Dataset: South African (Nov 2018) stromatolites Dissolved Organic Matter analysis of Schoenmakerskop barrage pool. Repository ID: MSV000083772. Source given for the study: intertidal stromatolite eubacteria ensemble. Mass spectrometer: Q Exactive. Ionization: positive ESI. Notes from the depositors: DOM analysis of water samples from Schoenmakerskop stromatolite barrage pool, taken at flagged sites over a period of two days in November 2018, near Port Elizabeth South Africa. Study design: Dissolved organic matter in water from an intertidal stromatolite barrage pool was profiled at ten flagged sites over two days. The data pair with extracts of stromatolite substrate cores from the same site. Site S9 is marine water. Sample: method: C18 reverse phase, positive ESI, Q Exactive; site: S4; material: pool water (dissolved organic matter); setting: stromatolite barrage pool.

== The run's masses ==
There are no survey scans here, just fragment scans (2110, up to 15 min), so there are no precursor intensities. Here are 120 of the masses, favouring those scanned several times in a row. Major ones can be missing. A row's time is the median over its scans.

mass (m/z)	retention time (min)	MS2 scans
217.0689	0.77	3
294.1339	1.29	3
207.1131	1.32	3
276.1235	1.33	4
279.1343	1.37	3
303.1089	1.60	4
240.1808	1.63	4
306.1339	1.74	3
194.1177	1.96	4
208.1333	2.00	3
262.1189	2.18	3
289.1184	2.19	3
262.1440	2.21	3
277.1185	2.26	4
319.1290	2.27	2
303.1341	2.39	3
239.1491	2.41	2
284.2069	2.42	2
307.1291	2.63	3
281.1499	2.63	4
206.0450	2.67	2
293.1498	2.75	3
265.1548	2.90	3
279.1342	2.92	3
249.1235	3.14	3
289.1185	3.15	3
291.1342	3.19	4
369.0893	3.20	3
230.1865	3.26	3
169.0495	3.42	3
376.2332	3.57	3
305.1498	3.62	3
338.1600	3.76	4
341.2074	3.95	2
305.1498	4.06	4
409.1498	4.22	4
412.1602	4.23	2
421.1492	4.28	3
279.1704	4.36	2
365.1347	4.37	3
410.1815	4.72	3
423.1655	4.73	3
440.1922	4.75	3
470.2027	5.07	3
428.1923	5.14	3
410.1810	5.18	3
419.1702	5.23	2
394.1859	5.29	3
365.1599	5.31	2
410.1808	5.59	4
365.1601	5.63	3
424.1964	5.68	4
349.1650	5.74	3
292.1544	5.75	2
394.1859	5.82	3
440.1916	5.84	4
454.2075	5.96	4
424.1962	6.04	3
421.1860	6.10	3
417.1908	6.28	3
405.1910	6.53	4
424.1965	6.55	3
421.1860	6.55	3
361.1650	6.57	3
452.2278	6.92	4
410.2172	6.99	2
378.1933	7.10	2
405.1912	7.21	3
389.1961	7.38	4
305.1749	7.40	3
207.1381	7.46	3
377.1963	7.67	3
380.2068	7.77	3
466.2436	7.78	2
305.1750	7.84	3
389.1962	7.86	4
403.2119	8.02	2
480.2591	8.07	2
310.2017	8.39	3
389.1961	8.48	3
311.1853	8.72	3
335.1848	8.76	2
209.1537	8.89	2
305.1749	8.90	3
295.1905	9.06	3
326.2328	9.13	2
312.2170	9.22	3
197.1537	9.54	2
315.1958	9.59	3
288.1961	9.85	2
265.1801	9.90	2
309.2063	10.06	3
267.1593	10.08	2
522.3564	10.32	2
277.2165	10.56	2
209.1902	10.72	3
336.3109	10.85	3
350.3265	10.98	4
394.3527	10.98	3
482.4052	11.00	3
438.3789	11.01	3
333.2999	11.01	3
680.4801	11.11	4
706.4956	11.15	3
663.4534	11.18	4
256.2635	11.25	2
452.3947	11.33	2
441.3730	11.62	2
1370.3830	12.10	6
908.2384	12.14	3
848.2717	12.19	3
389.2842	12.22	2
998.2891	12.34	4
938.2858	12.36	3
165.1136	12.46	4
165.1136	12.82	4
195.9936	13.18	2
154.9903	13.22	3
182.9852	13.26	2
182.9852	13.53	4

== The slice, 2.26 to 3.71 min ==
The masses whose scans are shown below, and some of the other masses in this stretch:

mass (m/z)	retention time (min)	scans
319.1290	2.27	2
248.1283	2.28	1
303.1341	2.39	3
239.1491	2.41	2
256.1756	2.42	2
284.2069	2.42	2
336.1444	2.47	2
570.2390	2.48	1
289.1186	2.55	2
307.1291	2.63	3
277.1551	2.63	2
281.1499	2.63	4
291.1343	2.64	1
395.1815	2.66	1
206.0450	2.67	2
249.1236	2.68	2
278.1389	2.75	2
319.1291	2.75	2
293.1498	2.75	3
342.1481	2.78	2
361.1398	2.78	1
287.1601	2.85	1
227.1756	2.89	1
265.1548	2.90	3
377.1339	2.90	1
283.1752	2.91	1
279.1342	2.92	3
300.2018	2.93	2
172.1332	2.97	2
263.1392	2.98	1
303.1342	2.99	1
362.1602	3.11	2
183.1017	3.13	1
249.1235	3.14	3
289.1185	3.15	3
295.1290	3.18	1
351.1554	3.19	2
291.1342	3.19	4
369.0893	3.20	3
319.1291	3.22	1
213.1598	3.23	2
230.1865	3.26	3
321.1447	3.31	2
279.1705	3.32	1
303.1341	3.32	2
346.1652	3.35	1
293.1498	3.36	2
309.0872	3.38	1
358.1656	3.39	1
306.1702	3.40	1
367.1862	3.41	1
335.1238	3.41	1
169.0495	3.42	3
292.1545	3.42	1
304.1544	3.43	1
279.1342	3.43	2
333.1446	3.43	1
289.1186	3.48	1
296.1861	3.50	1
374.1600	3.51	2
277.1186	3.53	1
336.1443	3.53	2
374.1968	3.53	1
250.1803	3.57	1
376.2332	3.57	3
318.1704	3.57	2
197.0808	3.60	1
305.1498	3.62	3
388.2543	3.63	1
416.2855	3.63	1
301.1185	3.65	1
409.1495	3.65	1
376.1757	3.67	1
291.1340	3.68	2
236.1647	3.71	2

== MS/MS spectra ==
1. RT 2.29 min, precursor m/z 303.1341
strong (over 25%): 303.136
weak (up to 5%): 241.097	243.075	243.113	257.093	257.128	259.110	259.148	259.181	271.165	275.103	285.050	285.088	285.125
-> Best ion formula, uncertain: C16H19N2O4+. Another ion of the same compound would help confirm this.

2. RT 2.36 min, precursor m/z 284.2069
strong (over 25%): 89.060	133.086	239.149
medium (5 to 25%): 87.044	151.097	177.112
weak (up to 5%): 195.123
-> [M+NH4]+ of C12H26O6; best candidate, uncertain: 3,6,9,12,15-Pentaoxaheptadecan-1-ol, CCOCCOCCOCCOCCOCCO. Estimated probability 0.55.
Ranked candidates for C12H26O6 [M+NH4]+: 3,6,9,12,15-Pentaoxaheptadecan-1-ol, CCOCCOCCOCCOCCOCCO, p=55%; none of these, p=45%
Peak formulas, by exact mass: 239.149 = C10H23O6+ (loss of C2H7N); 195.123 = C8H19O5+ (loss of C4H11NO); 151.097 = C6H15O4+; 89.060 = C4H9O2+; 87.044 = C4H7O2+

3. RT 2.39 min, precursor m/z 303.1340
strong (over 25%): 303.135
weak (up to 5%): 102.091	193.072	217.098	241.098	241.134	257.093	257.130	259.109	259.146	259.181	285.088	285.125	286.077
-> Composition C16H19N2O4+; not identified further. A better scan would help confirm this.

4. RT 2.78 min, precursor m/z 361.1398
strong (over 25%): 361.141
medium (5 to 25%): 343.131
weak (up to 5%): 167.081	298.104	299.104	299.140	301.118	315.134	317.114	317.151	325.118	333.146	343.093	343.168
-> Best ion formula, uncertain: C18H21N2O6+.

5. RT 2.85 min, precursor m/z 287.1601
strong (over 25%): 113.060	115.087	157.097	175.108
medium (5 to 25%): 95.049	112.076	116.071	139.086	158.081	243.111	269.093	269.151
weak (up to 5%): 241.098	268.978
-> C13H23N2O5+; most likely C13H22N2O5 as [M+H]+. No structure assigned. Estimated probability 0.97.
Ranked candidates for C13H22N2O5 [M+H]+: CC(=O)NC(CCCNC(=O)C=C(C)CCO)C(=O)O (in silico), p=16%; CC(=O)CCCC(=O)NCCCC(NC(C)=O)C(=O)O (in silico), p=3%; none of these, p=81%
Peak formulas, by exact mass: 269.151 = C13H21N2O4+ (loss of H2O); 175.108 = C7H15N2O3+; 158.081 = C7H12NO3+; 157.097 = C7H13N2O2+; 139.086 = C7H11N2O+; 116.071 = C5H10NO2+; 115.087 = C5H11N2O+; 113.060 = C6H9O2+; 112.076 = C6H10NO+; 95.049 = C6H7O+

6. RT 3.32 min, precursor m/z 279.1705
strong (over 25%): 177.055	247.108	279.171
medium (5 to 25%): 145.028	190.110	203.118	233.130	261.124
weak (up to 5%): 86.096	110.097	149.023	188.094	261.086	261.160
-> C15H23N2O3+; most likely C15H22N2O3 as [M+H]+. No structure assigned. Estimated probability 0.91.
Ranked candidates for C15H22N2O3 [M+H]+: Feruloylcadaverine, COc1cc(C=CC(=O)NCCCCCN)ccc1O, p=29%; none of these, p=71%
Peak formulas, by exact mass: 279.171 = precursor; 261.160 = C15H21N2O2+ (loss of H2O); 203.118 = C12H15N2O+ (loss of C3H8O2); 190.110 = C11H14N2O+•; 177.055 = C10H9O3+; 149.023 = C8H5O3+; 145.028 = C9H5O2+; 110.097 = C7H12N+; 86.096 = C5H12N+

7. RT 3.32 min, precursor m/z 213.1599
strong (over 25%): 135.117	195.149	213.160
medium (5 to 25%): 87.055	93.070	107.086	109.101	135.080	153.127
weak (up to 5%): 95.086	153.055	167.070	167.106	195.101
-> Composition C11H21N2O2+; not identified further. Estimated probability 0.99.
Peak formulas, by exact mass: 213.160 = precursor; 195.149 = C11H19N2O+ (loss of H2O); 153.127 = C10H17O+ (loss of CH4N2O); 135.117 = C10H15+ (loss of CH6N2O2); 109.101 = C8H13+; 107.086 = C8H11+; 95.086 = C7H11+; 93.070 = C7H9+; 87.055 = C3H7N2O+

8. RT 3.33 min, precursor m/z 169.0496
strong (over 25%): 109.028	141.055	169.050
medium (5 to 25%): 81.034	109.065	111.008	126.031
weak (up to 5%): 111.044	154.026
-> Composition C8H9O4+; not identified further. Estimated probability 1.00.
Peak formulas, by exact mass: 169.050 = precursor; 141.055 = C7H9O3+ (loss of CO); 126.031 = C6H6O3+•; 111.044 = C6H7O2+ (loss of C2H2O2); 111.008 = C5H3O3+ (loss of C3H6O); 109.028 = C6H5O2+ (loss of C2H4O2); 81.034 = C5H5O+ (loss of C3H4O3)

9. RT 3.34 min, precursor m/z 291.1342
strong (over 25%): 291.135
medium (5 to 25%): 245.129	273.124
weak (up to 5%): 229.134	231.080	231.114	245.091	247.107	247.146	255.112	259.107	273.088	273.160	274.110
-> Composition C15H19N2O4+; not identified further. Estimated probability 0.98.
Peak formulas, by exact mass: 291.135 = precursor; 273.124 = C15H17N2O3+ (loss of H2O); 259.107 = C14H15N2O3+ (loss of CH4O); 255.112 = C15H15N2O2+ (loss of 2 H2O); 247.107 = C13H15N2O3+ (loss of C2H4O); 245.129 = C14H17N2O2+ (loss of CH2O2); 245.091 = C13H13N2O3+ (loss of C2H6O); 231.114 = C13H15N2O2+ (loss of C2H4O2); 229.134 = C14H17N2O+ (loss of CH2O3)

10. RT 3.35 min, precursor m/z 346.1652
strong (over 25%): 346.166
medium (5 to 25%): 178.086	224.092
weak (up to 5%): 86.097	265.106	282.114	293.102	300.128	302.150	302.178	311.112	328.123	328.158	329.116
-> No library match. No confident formula. Fragments with one fitting formula: 86.097 C5H12N+.

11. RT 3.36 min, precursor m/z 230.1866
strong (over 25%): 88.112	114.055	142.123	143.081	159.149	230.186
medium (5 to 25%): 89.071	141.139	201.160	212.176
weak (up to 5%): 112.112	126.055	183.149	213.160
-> C11H24N3O2+; most likely C11H23N3O2 as [M+H]+. No structure assigned. Estimated probability 0.99.
Peak formulas, by exact mass: 230.186 = precursor; 213.160 = C11H21N2O2+ (loss of NH3); 212.176 = C11H22N3O+ (loss of H2O); 201.160 = C10H21N2O2+ (loss of CH3N); 183.149 = C10H19N2O+ (loss of CH5NO); 159.149 = C8H19N2O+ (loss of C3H5NO); 143.081 = C6H11N2O2+ (loss of C5H13N); 142.123 = C8H16NO+ (loss of C3H8N2O); 141.139 = C8H17N2+ (loss of C3H7NO2); 126.055 = C6H8NO2+; 114.055 = C5H8NO2+; 89.071 = C3H9N2O+; 88.112 = C5H14N+

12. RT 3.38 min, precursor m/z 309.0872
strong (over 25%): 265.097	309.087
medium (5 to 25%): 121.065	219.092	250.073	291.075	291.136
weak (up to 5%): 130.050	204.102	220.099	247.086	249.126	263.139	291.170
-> C17H13N2O4+; most likely C17H12N2O4 as [M+H]+. No structure assigned. Estimated probability 0.81.
Peak formulas, by exact mass: 309.087 = precursor; 265.097 = C16H13N2O2+ (loss of CO2); 250.073 = C15H10N2O2+•; 247.086 = C16H11N2O+ (loss of CH2O3); 220.099 = C15H12N2+•; 219.092 = C15H11N2+ (loss of C2H2O4)

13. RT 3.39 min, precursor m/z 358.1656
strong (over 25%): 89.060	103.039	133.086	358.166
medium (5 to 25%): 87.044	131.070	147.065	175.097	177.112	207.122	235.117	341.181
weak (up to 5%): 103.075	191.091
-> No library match. Formula candidates: C20H24NO5+ 0.58. Under C20H24NO5+: assigned product ions: 191.091 C8H15O5+, 175.097 C8H15O4+, 147.065 C6H11O4+, 131.070 C6H11O3+, 103.075 C5H11O2+, 103.039 C4H7O3+, 87.044 C4H7O2+.

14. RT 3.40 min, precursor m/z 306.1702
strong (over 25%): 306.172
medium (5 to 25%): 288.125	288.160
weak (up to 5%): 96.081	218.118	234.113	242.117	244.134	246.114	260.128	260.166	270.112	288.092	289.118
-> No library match. No confident formula. Precursor loses H2O to 288.160, C2H6O to 260.128. Fragments with one fitting formula: 96.081 C6H10N+.

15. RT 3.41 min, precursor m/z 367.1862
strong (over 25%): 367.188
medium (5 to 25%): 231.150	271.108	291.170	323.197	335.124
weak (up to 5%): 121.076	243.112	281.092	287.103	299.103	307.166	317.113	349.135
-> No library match. Formula candidates: C18H27N2O6+ 0.17. Precursor loses CO2 to 323.197. Fragments with one fitting formula: 121.076 C7H9N2+.

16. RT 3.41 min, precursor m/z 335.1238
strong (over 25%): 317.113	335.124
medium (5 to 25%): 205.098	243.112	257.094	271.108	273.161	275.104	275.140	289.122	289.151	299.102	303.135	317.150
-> C16H19N2O6+; most likely C16H18N2O6 as [M+H]+. No structure assigned. Estimated probability 0.75.
Peak formulas, by exact mass: 335.124 = precursor; 317.113 = C16H17N2O5+ (loss of H2O); 299.102 = C16H15N2O4+ (loss of 2 H2O); 271.108 = C15H15N2O3+ (loss of CH2O2 + H2O); 243.112 = C14H15N2O2+ (loss of C2H4O4); 205.098 = C11H13N2O2+

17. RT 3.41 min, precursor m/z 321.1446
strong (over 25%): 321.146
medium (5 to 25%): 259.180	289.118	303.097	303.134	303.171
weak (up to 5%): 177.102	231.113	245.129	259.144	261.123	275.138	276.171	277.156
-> C16H21N2O5+; most likely C16H20N2O5 as [M+H]+. No structure assigned. Estimated probability 0.77.
Peak formulas, by exact mass: 321.146 = precursor; 303.134 = C16H19N2O4+ (loss of H2O); 289.118 = C15H17N2O4+ (loss of CH4O); 275.138 = C15H19N2O3+ (loss of CH2O2); 261.123 = C14H17N2O3+ (loss of C2H4O2); 259.144 = C15H19N2O2+ (loss of CH2O3); 245.129 = C14H17N2O2+ (loss of C2H4O3); 231.113 = C13H15N2O2+ (loss of C3H6O3); 177.102 = C10H13N2O+

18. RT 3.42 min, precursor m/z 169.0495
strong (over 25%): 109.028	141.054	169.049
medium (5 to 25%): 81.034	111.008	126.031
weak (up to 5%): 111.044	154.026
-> C8H9O4+; most likely C8H8O4 as [M+H]+. No structure assigned. Estimated probability 0.85.
Peak formulas, by exact mass: 169.049 = precursor; 141.054 = C7H9O3+ (loss of CO); 126.031 = C6H6O3+•; 111.008 = C5H3O3+ (loss of C3H6O); 109.028 = C6H5O2+ (loss of C2H4O2); 81.034 = C5H5O+ (loss of C3H4O3)

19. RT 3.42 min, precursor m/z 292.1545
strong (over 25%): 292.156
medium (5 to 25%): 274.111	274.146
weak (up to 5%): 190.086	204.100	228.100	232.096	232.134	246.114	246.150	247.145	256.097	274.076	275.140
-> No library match. No confident formula. Precursor loses C2H4O2 to 232.134.

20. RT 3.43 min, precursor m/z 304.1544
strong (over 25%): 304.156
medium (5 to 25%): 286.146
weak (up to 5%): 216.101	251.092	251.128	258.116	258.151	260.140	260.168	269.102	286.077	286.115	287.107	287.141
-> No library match. No confident formula.

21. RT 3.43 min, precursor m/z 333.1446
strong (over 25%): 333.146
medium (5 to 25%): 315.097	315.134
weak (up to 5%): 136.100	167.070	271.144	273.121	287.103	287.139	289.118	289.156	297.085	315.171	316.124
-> Best ion formula, uncertain: C17H21N2O5+. Estimated probability 0.61.
Peak formulas, by exact mass: 333.146 = precursor; 315.134 = C17H19N2O4+ (loss of H2O); 289.118 = C15H17N2O4+ (loss of C2H4O); 287.139 = C16H19N2O3+ (loss of CH2O2); 287.103 = C15H15N2O4+ (loss of C2H6O); 271.144 = C16H19N2O2+ (loss of CH2O3); 167.070 = C9H11O3+; 136.100 = C8H12N2+•

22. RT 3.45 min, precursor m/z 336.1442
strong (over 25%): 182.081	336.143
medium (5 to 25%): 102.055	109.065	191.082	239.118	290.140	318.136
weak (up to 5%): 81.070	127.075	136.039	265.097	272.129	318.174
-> C17H22NO6+; most likely C17H21NO6 as [M+H]+. No structure assigned.

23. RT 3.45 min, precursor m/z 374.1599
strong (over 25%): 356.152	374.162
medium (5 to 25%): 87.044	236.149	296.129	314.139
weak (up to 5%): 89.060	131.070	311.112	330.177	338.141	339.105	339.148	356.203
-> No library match. No confident formula. Precursor loses C2H4O2 to 314.139. Fragments with one fitting formula: 131.070 C6H11O3+, 89.060 C4H9O2+, 87.044 C4H7O2+.

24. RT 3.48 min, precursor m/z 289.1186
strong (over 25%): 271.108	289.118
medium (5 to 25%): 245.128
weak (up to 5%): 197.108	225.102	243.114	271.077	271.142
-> C15H17N2O4+; most likely C15H16N2O4 as [M+H]+. No structure assigned. Estimated probability 0.96.
Peak formulas, by exact mass: 289.118 = precursor; 271.108 = C15H15N2O3+ (loss of H2O); 245.128 = C14H17N2O2+ (loss of CO2); 243.114 = C14H15N2O2+ (loss of CH2O2); 225.102 = C14H13N2O+ (loss of CH2O2 + H2O); 197.108 = C13H13N2+ (loss of C2H4O4)

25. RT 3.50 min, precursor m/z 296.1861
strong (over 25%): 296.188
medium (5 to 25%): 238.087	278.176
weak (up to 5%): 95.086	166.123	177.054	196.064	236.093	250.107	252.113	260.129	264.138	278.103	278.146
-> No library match. No confident formula. Precursor loses H2O to 278.176. Fragments with one fitting formula: 166.123 C10H16NO+, 95.086 C7H11+.

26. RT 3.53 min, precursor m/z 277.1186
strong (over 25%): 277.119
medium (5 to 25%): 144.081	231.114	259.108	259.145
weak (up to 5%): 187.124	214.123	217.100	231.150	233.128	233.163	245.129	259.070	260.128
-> Composition C14H17N2O4+; not identified further.

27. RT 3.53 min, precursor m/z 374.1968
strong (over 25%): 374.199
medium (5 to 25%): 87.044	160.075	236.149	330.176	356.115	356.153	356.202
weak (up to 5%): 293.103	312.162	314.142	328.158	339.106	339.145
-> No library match. No confident formula. Fragments with one fitting formula: 87.044 C4H7O2+.

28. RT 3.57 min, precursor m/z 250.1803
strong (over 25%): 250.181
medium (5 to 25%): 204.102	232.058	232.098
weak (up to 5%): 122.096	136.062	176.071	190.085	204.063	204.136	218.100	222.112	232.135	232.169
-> Best ion formula, uncertain: C15H24NO2+.

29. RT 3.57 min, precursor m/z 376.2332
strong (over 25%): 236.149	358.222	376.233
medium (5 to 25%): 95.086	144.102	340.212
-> Tentatively the lipid LDGTS 8:1;O (C18H33NO7, [M+H]+). Estimated probability 0.66.
Peak formulas, by exact mass: 376.233 = precursor; 358.222 = C18H32NO6+ (loss of H2O); 340.212 = C18H30NO5+ (loss of 2 H2O); 236.149 = C10H22NO5+; 144.102 = C7H14NO2+; 95.086 = C7H11+

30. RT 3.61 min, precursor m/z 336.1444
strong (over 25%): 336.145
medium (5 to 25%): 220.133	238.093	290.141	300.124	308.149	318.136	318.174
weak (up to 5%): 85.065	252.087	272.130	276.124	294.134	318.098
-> Best ion formula, uncertain: C17H22NO6+. Estimated probability 0.59.
Peak formulas, by exact mass: 336.145 = precursor; 308.149 = C16H22NO5+ (loss of CO); 300.124 = C17H18NO4+ (loss of 2 H2O); 294.134 = C15H20NO5+ (loss of C2H2O); 276.124 = C15H18NO4+ (loss of C2H4O2); 252.087 = C12H14NO5+ (loss of C5H8O); 220.133 = C13H18NO2+; 85.065 = C5H9O+

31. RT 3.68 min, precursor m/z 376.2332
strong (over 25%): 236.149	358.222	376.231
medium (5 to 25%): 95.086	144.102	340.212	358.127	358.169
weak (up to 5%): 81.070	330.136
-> Tentatively the lipid LDGTS 8:1;O (C18H33NO7, [M+H]+). Estimated probability 0.65.
Peak formulas, by exact mass: 376.231 = precursor; 358.222 = C18H32NO6+ (loss of H2O); 340.212 = C18H30NO5+ (loss of 2 H2O); 236.149 = C10H22NO5+; 144.102 = C7H14NO2+; 95.086 = C7H11+

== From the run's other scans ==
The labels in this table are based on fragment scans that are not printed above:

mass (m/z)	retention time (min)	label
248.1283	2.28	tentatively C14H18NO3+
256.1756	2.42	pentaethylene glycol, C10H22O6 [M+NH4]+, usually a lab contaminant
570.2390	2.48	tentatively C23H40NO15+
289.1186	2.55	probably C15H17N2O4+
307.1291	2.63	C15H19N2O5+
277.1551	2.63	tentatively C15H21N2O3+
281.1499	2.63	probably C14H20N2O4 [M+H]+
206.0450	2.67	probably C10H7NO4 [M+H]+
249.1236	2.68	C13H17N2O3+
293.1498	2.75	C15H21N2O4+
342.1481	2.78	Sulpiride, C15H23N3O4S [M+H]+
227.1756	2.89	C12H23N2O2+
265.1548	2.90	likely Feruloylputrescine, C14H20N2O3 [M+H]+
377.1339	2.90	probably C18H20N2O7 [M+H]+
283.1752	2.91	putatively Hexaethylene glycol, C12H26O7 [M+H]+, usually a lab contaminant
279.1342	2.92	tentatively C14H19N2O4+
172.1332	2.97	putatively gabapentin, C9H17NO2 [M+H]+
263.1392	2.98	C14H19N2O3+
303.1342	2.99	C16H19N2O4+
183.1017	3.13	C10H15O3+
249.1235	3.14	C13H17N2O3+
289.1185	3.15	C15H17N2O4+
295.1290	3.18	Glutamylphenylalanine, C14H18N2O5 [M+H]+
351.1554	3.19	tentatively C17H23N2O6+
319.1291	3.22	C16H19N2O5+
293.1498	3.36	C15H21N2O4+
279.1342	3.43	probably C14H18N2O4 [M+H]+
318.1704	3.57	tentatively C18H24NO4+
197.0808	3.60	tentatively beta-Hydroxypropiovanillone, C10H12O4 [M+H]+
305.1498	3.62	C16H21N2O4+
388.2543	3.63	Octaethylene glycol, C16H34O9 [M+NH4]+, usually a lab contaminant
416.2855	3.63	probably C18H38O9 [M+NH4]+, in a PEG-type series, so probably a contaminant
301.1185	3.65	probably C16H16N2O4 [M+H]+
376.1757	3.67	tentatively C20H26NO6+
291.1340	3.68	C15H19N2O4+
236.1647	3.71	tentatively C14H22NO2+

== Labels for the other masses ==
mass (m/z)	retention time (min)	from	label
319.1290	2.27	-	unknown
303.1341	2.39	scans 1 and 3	tentatively C16H19N2O4+
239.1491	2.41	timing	probably [M+H]+ of the molecule that gives 256.1756 (pentaethylene glycol), usually a lab contaminant
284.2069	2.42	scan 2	tentatively 3,6,9,12,15-Pentaoxaheptadecan-1-ol, C12H26O6 [M+NH4]+, usually a lab contaminant
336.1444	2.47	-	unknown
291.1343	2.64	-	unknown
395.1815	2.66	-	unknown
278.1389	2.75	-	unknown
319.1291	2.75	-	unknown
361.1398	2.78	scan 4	tentatively C18H21N2O6+
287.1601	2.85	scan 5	probably C13H22N2O5 [M+H]+
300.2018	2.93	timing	probably [M+NH4]+ of the molecule that gives 283.1752 (putatively Hexaethylene glycol), usually a lab contaminant
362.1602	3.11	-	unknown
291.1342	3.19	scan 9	C15H19N2O4+
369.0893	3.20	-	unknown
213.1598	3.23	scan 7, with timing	probably [M+H-NH3]+ of the molecule that gives 230.1865 (C11H23N3O2)
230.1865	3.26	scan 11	probably C11H23N3O2 [M+H]+
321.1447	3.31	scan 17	probably C16H20N2O5 [M+H]+
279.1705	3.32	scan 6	probably C15H22N2O3 [M+H]+
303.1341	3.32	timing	probably [M+H-H2O]+ of the molecule that gives 321.1447 (C16H20N2O5)
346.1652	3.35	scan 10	unknown
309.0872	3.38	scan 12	probably C17H12N2O4 [M+H]+
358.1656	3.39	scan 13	unknown
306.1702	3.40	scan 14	unknown
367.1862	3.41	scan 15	unknown
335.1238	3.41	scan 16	probably C16H18N2O6 [M+H]+
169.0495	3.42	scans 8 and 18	probably C8H8O4 [M+H]+
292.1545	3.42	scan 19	unknown
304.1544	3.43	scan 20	unknown
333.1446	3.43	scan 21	tentatively C17H21N2O5+
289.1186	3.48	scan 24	probably C15H16N2O4 [M+H]+
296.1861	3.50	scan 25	unknown
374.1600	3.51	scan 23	unknown
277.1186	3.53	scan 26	probably C14H17N2O4+
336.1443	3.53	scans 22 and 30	probably C17H21NO6 [M+H]+
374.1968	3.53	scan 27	unknown
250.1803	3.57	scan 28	tentatively C15H24NO2+
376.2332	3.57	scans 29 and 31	tentatively LDGTS 8:1;O, C18H33NO7 [M+H]+
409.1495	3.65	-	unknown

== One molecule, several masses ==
- At 2.42 min, 2 masses probably come from one molecule, pentaethylene glycol (C10H22O6), usually a lab contaminant: 256.1756 [M+NH4]+ and 239.1491 [M+H]+.
- At 2.91 min, 2 masses probably come from one molecule, putatively Hexaethylene glycol (C12H26O7), usually a lab contaminant: 283.1752 [M+H]+ and 300.2018 [M+NH4]+.
- At 3.26 min, 2 masses probably come from one molecule, C11H23N3O2: 230.1865 [M+H]+ and 213.1598 [M+H-NH3]+.
- At 3.31 min, 2 masses probably come from one molecule, C16H20N2O5: 321.1447 [M+H]+ and 303.1341 [M+H-H2O]+.